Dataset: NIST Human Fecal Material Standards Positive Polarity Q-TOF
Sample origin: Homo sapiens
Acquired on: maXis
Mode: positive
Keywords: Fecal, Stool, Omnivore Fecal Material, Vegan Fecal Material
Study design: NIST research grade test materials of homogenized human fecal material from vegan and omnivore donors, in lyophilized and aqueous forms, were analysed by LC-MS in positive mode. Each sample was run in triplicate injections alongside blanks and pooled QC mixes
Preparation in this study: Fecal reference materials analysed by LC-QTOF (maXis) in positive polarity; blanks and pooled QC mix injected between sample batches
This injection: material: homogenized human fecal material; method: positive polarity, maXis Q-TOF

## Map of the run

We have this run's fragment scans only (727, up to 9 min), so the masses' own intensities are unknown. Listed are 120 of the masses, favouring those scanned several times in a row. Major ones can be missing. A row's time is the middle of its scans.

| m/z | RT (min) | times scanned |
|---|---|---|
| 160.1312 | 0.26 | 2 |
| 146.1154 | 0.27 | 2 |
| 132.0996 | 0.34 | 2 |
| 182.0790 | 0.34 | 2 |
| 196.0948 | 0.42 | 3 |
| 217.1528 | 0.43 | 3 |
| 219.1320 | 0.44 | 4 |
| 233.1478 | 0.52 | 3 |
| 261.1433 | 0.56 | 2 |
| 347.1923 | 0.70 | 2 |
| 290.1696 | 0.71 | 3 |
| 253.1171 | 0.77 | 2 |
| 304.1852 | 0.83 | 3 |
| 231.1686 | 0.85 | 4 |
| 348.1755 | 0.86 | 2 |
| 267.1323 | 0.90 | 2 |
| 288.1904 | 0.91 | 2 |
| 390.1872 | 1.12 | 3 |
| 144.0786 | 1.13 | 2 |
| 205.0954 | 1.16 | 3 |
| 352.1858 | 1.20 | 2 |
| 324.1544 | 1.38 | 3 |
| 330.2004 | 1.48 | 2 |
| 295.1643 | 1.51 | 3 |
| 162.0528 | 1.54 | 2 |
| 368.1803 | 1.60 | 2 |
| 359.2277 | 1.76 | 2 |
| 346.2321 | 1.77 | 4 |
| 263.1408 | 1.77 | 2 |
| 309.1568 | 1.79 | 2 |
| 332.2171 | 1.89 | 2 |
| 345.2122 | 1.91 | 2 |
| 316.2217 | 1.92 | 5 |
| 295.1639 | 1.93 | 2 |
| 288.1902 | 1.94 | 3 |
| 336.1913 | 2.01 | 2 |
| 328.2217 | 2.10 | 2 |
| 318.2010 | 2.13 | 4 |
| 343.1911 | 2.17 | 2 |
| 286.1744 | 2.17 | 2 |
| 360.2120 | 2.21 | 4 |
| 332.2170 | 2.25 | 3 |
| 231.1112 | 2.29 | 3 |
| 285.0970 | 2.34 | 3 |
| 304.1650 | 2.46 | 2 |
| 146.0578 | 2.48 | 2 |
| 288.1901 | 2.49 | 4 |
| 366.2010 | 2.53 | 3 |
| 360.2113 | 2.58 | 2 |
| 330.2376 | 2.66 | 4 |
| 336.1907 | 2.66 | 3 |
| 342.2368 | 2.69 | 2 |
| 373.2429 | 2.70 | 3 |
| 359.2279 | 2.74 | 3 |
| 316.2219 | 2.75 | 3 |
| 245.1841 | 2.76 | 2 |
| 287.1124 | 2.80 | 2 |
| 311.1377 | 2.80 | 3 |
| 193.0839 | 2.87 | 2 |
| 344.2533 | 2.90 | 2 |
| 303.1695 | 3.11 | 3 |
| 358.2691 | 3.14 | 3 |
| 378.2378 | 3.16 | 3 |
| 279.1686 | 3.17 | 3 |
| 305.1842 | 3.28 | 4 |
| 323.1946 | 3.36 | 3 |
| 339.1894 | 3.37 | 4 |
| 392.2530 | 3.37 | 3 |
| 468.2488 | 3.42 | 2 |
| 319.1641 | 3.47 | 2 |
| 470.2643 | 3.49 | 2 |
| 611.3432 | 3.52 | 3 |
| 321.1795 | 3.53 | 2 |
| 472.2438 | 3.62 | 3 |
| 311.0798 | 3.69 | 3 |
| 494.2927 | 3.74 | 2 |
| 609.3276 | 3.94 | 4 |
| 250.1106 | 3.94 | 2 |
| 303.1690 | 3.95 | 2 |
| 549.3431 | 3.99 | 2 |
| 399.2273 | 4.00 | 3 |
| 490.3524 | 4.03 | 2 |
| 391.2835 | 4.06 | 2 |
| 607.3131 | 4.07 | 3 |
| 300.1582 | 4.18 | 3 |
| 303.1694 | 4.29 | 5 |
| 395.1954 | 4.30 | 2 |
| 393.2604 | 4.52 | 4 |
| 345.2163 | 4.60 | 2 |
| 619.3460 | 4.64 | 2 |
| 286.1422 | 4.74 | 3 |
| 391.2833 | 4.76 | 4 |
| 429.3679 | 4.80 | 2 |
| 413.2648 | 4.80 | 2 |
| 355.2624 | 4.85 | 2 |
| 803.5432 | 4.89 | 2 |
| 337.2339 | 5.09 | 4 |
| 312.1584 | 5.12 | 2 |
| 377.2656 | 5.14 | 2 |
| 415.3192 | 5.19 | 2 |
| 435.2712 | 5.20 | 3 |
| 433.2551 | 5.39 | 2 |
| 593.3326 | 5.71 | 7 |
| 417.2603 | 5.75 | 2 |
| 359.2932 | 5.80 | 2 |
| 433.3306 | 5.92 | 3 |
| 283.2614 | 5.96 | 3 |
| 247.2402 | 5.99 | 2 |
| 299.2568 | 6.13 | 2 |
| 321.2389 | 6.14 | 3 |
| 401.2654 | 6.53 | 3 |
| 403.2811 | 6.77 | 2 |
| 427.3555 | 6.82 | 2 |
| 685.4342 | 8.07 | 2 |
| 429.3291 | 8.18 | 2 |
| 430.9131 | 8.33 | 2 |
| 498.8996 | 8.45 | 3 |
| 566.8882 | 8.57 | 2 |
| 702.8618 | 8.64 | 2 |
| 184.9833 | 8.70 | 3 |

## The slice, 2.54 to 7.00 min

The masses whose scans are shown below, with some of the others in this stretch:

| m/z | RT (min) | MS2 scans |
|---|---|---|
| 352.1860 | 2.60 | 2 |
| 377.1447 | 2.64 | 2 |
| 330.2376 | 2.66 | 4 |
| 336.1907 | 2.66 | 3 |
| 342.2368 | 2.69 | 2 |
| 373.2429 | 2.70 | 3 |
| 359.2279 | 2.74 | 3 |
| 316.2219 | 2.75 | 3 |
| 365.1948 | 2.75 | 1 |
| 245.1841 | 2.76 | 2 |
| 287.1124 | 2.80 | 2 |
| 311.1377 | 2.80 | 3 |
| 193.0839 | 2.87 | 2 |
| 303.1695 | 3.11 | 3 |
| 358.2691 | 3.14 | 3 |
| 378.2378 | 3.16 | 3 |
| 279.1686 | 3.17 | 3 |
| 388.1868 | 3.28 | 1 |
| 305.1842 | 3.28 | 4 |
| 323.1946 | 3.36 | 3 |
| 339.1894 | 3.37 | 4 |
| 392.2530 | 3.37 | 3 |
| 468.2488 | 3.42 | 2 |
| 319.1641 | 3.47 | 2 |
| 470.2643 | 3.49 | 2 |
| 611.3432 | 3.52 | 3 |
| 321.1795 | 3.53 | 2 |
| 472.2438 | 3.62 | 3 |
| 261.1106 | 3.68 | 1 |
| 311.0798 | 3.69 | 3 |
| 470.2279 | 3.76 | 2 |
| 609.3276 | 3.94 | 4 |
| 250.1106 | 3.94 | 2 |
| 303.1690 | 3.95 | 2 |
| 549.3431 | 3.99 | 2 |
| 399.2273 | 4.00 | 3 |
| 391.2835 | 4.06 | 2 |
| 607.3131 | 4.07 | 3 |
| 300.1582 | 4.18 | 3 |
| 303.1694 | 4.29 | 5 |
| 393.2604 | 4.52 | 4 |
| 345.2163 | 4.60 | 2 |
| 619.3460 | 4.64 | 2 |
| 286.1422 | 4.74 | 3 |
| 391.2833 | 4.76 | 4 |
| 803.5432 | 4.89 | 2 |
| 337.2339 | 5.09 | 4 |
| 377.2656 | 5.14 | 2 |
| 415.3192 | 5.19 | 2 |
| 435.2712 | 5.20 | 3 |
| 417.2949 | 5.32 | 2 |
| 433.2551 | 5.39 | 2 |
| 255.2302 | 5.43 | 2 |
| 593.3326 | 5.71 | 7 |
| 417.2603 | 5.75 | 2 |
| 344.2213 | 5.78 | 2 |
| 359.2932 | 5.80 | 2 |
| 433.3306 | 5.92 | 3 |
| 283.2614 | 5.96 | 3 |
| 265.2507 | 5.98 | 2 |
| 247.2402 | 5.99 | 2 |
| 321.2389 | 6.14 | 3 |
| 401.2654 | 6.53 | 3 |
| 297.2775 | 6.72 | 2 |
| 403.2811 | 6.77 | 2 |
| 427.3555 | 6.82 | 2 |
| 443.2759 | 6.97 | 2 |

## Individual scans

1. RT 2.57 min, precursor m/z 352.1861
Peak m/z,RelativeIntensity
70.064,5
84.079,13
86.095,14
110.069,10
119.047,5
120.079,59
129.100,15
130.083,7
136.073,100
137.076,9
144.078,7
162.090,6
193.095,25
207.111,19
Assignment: C17H26N3O5+; most likely C17H25N3O5 as [M+H]+. No structure assigned.
Peaks:
70.064 C4H8N+
84.079 C5H10N+
86.095 C5H12N+
110.069 C5H8N3+
119.047 C8H7O+
129.100 C6H13N2O+
136.073 C8H10NO+
144.078 C10H10N+
162.090 C10H12NO+
193.095 C10H13N2O2+
207.111 C11H15N2O2+
Chance of each structure for C17H25N3O5 [M+H]+:
Gly-Tyr-Leu, CC(C)CC(NC(=O)C(Cc1ccc(O)cc1)NC(=O)CN)C(=O)O 0.07
Gly-Leu-Tyr, CC(C)CC(NC(=O)CN)C(=O)NC(Cc1ccc(O)cc1)C(=O)O 0.04
not listed 0.89

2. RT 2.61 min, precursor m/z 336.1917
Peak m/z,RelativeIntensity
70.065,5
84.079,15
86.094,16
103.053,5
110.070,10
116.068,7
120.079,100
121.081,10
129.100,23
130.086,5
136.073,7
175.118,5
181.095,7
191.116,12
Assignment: C17H26N3O4+; most likely C17H25N3O4 as [M+H]+. No structure assigned.
Peaks:
70.065 C4H8N+
84.079 C5H10N+
103.053 C8H7+
110.070 C5H8N3+
116.068 C5H10NO2+
129.100 C6H13N2O+
130.086 C6H12NO2+
136.073 C8H10NO+
181.095 C9H13N2O2+
191.116 C11H15N2O+

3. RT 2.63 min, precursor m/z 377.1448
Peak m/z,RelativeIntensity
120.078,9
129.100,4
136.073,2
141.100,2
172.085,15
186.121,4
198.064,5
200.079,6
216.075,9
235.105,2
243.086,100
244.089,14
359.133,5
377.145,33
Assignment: C17H20N4O6, [M+H]+: Riboflavin or an isomer (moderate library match). Cc1cc2nc3c(=O)[nH]c(=O)nc-3n(CC(O)C(O)C(O)CO)c2cc1C.
Peaks:
172.085 C10H10N3+
198.064 C11H8N3O+
200.079 C11H10N3O+
243.086 C12H11N4O2+
359.133 C17H19N4O5+ (loss of H2O)
377.145 C17H21N4O6+ (precursor)

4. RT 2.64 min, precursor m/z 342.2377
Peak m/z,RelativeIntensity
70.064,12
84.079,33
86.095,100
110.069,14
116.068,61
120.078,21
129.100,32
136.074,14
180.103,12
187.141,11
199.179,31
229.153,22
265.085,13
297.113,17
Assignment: C17H32N3O4+; most likely C17H31N3O4 as [M+H]+. No structure assigned.
Peaks:
70.064 C4H8N+
84.079 C5H10N+
86.095 C5H12N+
110.069 C5H8N3+
116.068 C5H10NO2+
129.100 C6H13N2O+
136.074 C8H10NO+
187.141 C9H19N2O2+
199.179 C11H23N2O+
229.153 C11H21N2O3+

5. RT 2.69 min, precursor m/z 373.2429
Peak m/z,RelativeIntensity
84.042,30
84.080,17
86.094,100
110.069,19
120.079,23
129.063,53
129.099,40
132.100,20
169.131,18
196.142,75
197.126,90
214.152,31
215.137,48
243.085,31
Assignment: C17H33N4O5+; most likely C17H32N4O5 as [M+H]+. No structure assigned.
Peaks:
84.080 C5H10N+
86.094 C5H12N+
110.069 C5H8N3+
129.063 C5H9N2O2+
129.099 C6H13N2O+
132.100 C6H14NO2+
169.131 C9H17N2O+
196.142 C10H18N3O+
197.126 C10H17N2O2+
214.152 C10H20N3O2+
215.137 C10H19N2O3+

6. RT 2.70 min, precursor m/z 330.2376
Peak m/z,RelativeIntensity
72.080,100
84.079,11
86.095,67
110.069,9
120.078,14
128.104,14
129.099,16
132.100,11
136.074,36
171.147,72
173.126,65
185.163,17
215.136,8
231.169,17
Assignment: C16H32N3O4+; most likely C16H31N3O4 as [M+H]+. No structure assigned.
Peaks:
72.080 C4H10N+
84.079 C5H10N+
86.095 C5H12N+
128.104 C7H14NO+
132.100 C6H14NO2+
136.074 C8H10NO+
171.147 C9H19N2O+
173.126 C8H17N2O2+
185.163 C10H21N2O+
215.136 C10H19N2O3+
231.169 C11H23N2O3+ (loss of C5H9NO)

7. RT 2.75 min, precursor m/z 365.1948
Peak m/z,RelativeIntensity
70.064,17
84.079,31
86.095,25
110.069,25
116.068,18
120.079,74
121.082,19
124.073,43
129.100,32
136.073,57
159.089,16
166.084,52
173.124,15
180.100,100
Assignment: Small ions: 116.068 C5H10NO2+, 86.095 C5H12N+, 84.079 C5H10N+, 70.064 C4H8N+. Formula: undetermined. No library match.

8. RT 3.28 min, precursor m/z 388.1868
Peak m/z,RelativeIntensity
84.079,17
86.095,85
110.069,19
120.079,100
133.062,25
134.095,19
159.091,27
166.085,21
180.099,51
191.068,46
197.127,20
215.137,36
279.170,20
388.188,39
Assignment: Small ions: 134.095 C9H12N+, 86.095 C5H12N+, 84.079 C5H10N+. Formula candidates: C20H26N3O5+ 0.34; C17H30N3O5S+ 0.19. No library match.

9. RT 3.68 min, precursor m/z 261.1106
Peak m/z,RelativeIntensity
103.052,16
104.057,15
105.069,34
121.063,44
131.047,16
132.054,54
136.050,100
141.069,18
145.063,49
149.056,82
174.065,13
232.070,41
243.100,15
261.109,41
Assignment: C15H17O4+; most likely C15H16O4 as [M+H]+. No structure assigned.
Peaks:
103.052 C8H7+
105.069 C8H9+
121.063 C8H9O+
131.047 C9H7O+
141.069 C11H9+
145.063 C10H9O+
243.100 C15H15O3+ (loss of H2O)
261.109 C15H17O4+ (precursor)

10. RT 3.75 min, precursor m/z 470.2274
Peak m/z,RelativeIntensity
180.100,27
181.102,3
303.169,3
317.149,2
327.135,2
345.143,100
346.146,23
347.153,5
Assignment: Formula candidates: C25H32N3O6+ 0.16. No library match.

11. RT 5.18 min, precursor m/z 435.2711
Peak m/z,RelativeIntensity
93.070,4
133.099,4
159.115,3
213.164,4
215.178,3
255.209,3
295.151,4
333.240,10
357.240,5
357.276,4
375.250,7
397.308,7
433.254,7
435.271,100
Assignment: Ion formula probably C25H39O6+. This scan alone may not settle the call.
Peaks:
93.070 C7H9+
133.099 C10H13+
159.115 C12H15+
215.178 C16H23+
255.209 C19H27+
295.151 C16H23O5+
333.240 C21H33O3+
357.240 C23H33O3+ (loss of C2H6O3)
357.276 C24H37O2+ (loss of CH2O4)
375.250 C23H35O4+ (loss of C2H4O2)
435.271 C25H39O6+ (precursor)

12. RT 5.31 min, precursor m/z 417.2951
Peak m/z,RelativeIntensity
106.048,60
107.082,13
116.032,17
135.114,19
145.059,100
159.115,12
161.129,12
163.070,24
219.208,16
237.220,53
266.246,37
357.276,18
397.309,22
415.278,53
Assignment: C21H41N2O6+; most likely C21H40N2O6 as [M+H]+. No structure assigned.
Peaks:
106.048 C3H8NO3+
116.032 C4H6NO3+
135.114 C10H15+
145.059 C5H9N2O3+
159.115 C12H15+
161.129 C12H17+
163.070 C5H11N2O4+
219.208 C16H27+
237.220 C16H29O+
266.246 C17H32NO+
Chance of each structure for C21H40N2O6 [M+H]+:
CCCCCCCCCCCCCC(O)CC(=O)NCC(=O)NC(CO)C(=O)O (in silico) 0.13
CC(C)CCCCCCCCCCC(O)CC(=O)NCC(=O)NC(CO)C(=O)O (in silico) 0.07
not listed 0.80

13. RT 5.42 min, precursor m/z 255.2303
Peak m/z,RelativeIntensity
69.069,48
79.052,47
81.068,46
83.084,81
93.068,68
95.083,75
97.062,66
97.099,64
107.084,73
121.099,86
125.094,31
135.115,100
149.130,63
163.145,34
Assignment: The ion is C16H31O2+.
Peaks:
69.069 C5H9+
79.052 C6H7+
81.068 C6H9+
83.084 C6H11+
93.068 C7H9+
95.083 C7H11+
97.099 C7H13+
107.084 C8H11+
121.099 C9H13+
125.094 C8H13O+
135.115 C10H15+

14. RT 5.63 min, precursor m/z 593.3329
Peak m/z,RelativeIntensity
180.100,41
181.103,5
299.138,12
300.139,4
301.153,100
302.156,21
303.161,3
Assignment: The ion is C33H45N4O6+. Likely class: Tetrapyrroles and derivatives.
Peaks:
180.100 C10H14NO2+

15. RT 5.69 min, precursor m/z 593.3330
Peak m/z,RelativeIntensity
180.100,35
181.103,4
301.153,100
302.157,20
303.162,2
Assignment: The ion is C33H45N4O6+. Likely class: Tetrapyrroles and derivatives.
Peaks:
180.100 C10H14NO2+

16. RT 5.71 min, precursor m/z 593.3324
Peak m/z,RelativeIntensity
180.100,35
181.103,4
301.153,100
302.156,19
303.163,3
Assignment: The ion is C33H45N4O6+. Likely class: Tetrapyrroles and derivatives.
Peaks:
180.100 C10H14NO2+

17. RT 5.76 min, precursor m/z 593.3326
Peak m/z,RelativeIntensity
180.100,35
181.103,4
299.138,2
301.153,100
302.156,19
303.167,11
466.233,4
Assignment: C33H45N4O6+; most likely C33H44N4O6 as [M+H]+. No structure assigned.
Peaks:
180.100 C10H14NO2+
303.167 C17H23N2O3+
466.233 C31H32NO3+
Chance of each structure for C33H44N4O6 [M+H]+:
Urobilinogen, CCC1=C(C)C(Cc2[nH]c(Cc3[nH]c(CC4NC(=O)C(C)=C4CC)c(C)c3CCC(=O)O)c(CCC(=O)O)c2C)NC1=O 0.45
not listed 0.55

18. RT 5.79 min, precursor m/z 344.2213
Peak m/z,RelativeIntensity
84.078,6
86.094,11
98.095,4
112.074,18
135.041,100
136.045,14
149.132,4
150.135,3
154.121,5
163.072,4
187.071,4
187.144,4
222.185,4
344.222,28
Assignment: C21H29NO3, seen as [M+H]+. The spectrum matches Piperolein B, O=C(CCCCCCC=Cc1ccc2c(c1)OCO2)N1CCCCC1 (MSI level 2).
Peaks:
86.094 C5H12N+ (*N1CCCCC1)
98.095 C6H12N+
112.074 C6H10NO+ (*C(=O)N1CCCCC1)
135.041 C8H7O2+
154.121 C9H16NO+ (*CCCC(=O)N1CCCCC1)
344.222 C21H30NO3+ (precursor)

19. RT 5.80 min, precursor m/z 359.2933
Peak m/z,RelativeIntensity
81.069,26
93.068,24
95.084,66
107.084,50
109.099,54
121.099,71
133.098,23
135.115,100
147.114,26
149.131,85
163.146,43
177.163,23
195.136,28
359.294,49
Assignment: The ion is C24H39O2+.
Peaks:
81.069 C6H9+
93.068 C7H9+
95.084 C7H11+
107.084 C8H11+
109.099 C8H13+
121.099 C9H13+
135.115 C10H15+
149.131 C11H17+
163.146 C12H19+
177.163 C13H21+
195.136 C12H19O2+
359.294 C24H39O2+ (precursor)

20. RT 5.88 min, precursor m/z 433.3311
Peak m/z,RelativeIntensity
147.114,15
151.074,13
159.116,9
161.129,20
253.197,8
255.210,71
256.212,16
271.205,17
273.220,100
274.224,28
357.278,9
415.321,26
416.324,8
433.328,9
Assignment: C27H45O4+; most likely C27H44O4 as [M+H]+. No structure assigned.
Peaks:
147.114 C11H15+
151.074 C9H11O2+
159.116 C12H15+
255.210 C19H27+
273.220 C19H29O+
357.278 C24H37O2+ (loss of C3H8O2)
433.328 C27H45O4+ (precursor)

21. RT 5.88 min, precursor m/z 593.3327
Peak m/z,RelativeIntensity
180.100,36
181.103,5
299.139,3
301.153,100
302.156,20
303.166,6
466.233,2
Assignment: The ion is C33H45N4O6+. Likely class: Tetrapyrroles and derivatives.
Peaks:
180.100 C10H14NO2+
303.166 C17H23N2O3+

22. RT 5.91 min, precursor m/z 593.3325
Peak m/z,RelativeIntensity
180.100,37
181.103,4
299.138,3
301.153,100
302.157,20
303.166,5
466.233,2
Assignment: The ion is C33H45N4O6+. Likely class: Tetrapyrroles and derivatives.
Peaks:
180.100 C10H14NO2+
303.166 C17H23N2O3+

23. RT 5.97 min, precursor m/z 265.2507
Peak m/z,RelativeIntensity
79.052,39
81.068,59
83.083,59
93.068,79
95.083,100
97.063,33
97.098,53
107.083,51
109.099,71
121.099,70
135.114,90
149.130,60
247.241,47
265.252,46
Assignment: The ion is C18H33O+.
Peaks:
79.052 C6H7+
81.068 C6H9+
93.068 C7H9+
95.083 C7H11+
97.063 C6H9O+
109.099 C8H13+
121.099 C9H13+
135.114 C10H15+
149.130 C11H17+
265.252 C18H33O+ (precursor)

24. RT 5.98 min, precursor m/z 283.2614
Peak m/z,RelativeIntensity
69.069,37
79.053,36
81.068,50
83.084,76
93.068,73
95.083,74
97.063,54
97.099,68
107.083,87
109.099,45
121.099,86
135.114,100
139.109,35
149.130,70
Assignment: The ion is C18H35O2+.
Peaks:
69.069 C5H9+
79.053 C6H7+
81.068 C6H9+
83.084 C6H11+
93.068 C7H9+
95.083 C7H11+
97.063 C6H9O+
97.099 C7H13+
107.083 C8H11+
109.099 C8H13+
121.099 C9H13+
135.114 C10H15+
139.109 C9H15O+
149.130 C11H17+

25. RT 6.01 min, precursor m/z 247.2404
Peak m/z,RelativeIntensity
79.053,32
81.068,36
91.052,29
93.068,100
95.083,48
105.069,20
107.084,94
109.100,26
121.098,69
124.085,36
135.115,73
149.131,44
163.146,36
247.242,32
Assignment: The ion is C18H31+.
Peaks:
79.053 C6H7+
81.068 C6H9+
91.052 C7H7+
93.068 C7H9+
105.069 C8H9+
107.084 C8H11+
109.100 C8H13+
135.115 C10H15+
149.131 C11H17+ (loss of C7H14)
163.146 C12H19+ (loss of C6H12)
247.242 C18H31+ (precursor)

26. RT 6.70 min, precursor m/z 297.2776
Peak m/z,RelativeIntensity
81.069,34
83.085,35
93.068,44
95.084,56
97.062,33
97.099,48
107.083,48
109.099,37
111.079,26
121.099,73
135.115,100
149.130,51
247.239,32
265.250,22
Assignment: The ion is C19H37O2+.
Peaks:
81.069 C6H9+
83.085 C6H11+
93.068 C7H9+
95.084 C7H11+
97.062 C6H9O+
97.099 C7H13+
107.083 C8H11+
109.099 C8H13+
111.079 C7H11O+
121.099 C9H13+
135.115 C10H15+
149.130 C11H17+
247.239 C18H31+
265.250 C18H33O+ (loss of CH4O)

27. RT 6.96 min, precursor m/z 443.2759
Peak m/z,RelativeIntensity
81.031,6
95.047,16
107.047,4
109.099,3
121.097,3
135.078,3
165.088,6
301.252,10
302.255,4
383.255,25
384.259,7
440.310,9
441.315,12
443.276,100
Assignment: C25H40NaO5+; most likely C25H40O5 as [M+Na]+. No structure assigned.
Peaks:
81.031 C3H6NaO+
107.047 C7H7O+
135.078 C7H12NaO+
165.088 C10H13O2+
383.255 C25H35O3+
443.276 C25H40NaO5+ (precursor)

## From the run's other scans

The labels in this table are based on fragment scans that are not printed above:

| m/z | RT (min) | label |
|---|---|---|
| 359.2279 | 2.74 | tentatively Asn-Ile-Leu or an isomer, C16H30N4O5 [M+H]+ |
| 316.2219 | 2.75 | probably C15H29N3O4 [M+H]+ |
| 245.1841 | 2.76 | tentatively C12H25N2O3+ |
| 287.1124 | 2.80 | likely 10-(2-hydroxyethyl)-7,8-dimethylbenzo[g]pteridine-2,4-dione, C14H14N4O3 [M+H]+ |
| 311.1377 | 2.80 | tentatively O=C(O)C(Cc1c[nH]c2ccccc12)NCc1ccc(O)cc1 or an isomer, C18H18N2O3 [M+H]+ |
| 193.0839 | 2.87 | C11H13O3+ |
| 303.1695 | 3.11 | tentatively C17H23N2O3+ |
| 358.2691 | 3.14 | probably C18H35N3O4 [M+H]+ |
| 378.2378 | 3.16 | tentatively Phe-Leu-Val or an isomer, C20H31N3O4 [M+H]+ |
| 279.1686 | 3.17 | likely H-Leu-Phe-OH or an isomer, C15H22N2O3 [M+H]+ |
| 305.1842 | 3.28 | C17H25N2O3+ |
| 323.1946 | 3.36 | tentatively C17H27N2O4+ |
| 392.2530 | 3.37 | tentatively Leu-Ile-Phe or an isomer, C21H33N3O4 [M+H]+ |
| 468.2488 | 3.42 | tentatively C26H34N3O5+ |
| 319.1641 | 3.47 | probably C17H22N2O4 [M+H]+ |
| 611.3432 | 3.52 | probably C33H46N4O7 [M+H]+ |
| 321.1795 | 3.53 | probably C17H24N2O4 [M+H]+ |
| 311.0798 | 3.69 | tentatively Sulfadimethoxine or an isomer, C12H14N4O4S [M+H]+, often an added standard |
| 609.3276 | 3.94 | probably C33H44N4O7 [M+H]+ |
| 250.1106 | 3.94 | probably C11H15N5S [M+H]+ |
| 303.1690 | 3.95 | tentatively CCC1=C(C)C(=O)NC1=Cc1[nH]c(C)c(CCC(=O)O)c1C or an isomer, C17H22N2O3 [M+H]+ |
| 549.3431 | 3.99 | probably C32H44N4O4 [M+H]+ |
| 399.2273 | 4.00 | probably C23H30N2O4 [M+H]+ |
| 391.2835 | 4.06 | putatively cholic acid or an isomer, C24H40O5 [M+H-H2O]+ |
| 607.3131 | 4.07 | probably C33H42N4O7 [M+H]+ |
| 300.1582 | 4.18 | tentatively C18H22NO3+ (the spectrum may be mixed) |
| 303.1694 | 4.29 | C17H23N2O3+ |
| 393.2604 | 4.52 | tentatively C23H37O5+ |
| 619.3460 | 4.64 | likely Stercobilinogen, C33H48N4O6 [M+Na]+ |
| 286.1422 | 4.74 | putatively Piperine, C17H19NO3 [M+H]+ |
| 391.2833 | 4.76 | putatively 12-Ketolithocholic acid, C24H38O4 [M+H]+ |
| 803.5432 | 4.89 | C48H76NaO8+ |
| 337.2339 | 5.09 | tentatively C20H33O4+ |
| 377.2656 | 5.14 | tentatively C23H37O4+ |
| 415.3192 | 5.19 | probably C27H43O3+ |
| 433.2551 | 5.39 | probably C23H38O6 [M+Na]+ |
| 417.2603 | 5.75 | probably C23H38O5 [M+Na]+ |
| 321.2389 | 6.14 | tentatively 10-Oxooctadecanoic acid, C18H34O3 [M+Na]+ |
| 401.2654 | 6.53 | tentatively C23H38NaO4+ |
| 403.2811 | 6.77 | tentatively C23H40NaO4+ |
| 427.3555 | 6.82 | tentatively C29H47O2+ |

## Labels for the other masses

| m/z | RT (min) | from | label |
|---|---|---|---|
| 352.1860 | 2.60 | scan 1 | probably C17H25N3O5 [M+H]+ |
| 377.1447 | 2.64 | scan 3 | tentatively Riboflavin or an isomer, C17H20N4O6 [M+H]+ |
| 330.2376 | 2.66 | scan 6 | probably C16H31N3O4 [M+H]+ |
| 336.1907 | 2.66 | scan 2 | probably C17H25N3O4 [M+H]+ |
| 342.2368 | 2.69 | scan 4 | probably C17H31N3O4 [M+H]+ |
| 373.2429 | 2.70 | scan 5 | probably C17H32N4O5 [M+H]+ |
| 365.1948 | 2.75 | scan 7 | unlabelled |
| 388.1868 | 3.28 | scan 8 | unlabelled |
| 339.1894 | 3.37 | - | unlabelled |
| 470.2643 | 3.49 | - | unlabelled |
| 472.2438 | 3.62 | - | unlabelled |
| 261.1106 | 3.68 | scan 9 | probably C15H16O4 [M+H]+ |
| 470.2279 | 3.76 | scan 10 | unlabelled |
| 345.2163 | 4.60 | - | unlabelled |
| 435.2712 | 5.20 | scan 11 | tentatively C25H39O6+ |
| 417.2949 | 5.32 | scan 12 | probably C21H40N2O6 [M+H]+ |
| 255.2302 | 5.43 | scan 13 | C16H31O2+ |
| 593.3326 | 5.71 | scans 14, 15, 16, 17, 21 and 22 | probably C33H44N4O6 [M+H]+ |
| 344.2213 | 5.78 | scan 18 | putatively Piperolein B, C21H29NO3 [M+H]+ |
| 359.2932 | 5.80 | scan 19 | C24H39O2+ |
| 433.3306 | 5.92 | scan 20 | probably C27H44O4 [M+H]+ |
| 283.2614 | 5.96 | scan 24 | C18H35O2+ |
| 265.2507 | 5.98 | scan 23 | C18H33O+ |
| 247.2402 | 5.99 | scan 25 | C18H31+ |
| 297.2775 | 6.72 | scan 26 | C19H37O2+ |
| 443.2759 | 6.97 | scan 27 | probably C25H40O5 [M+Na]+ |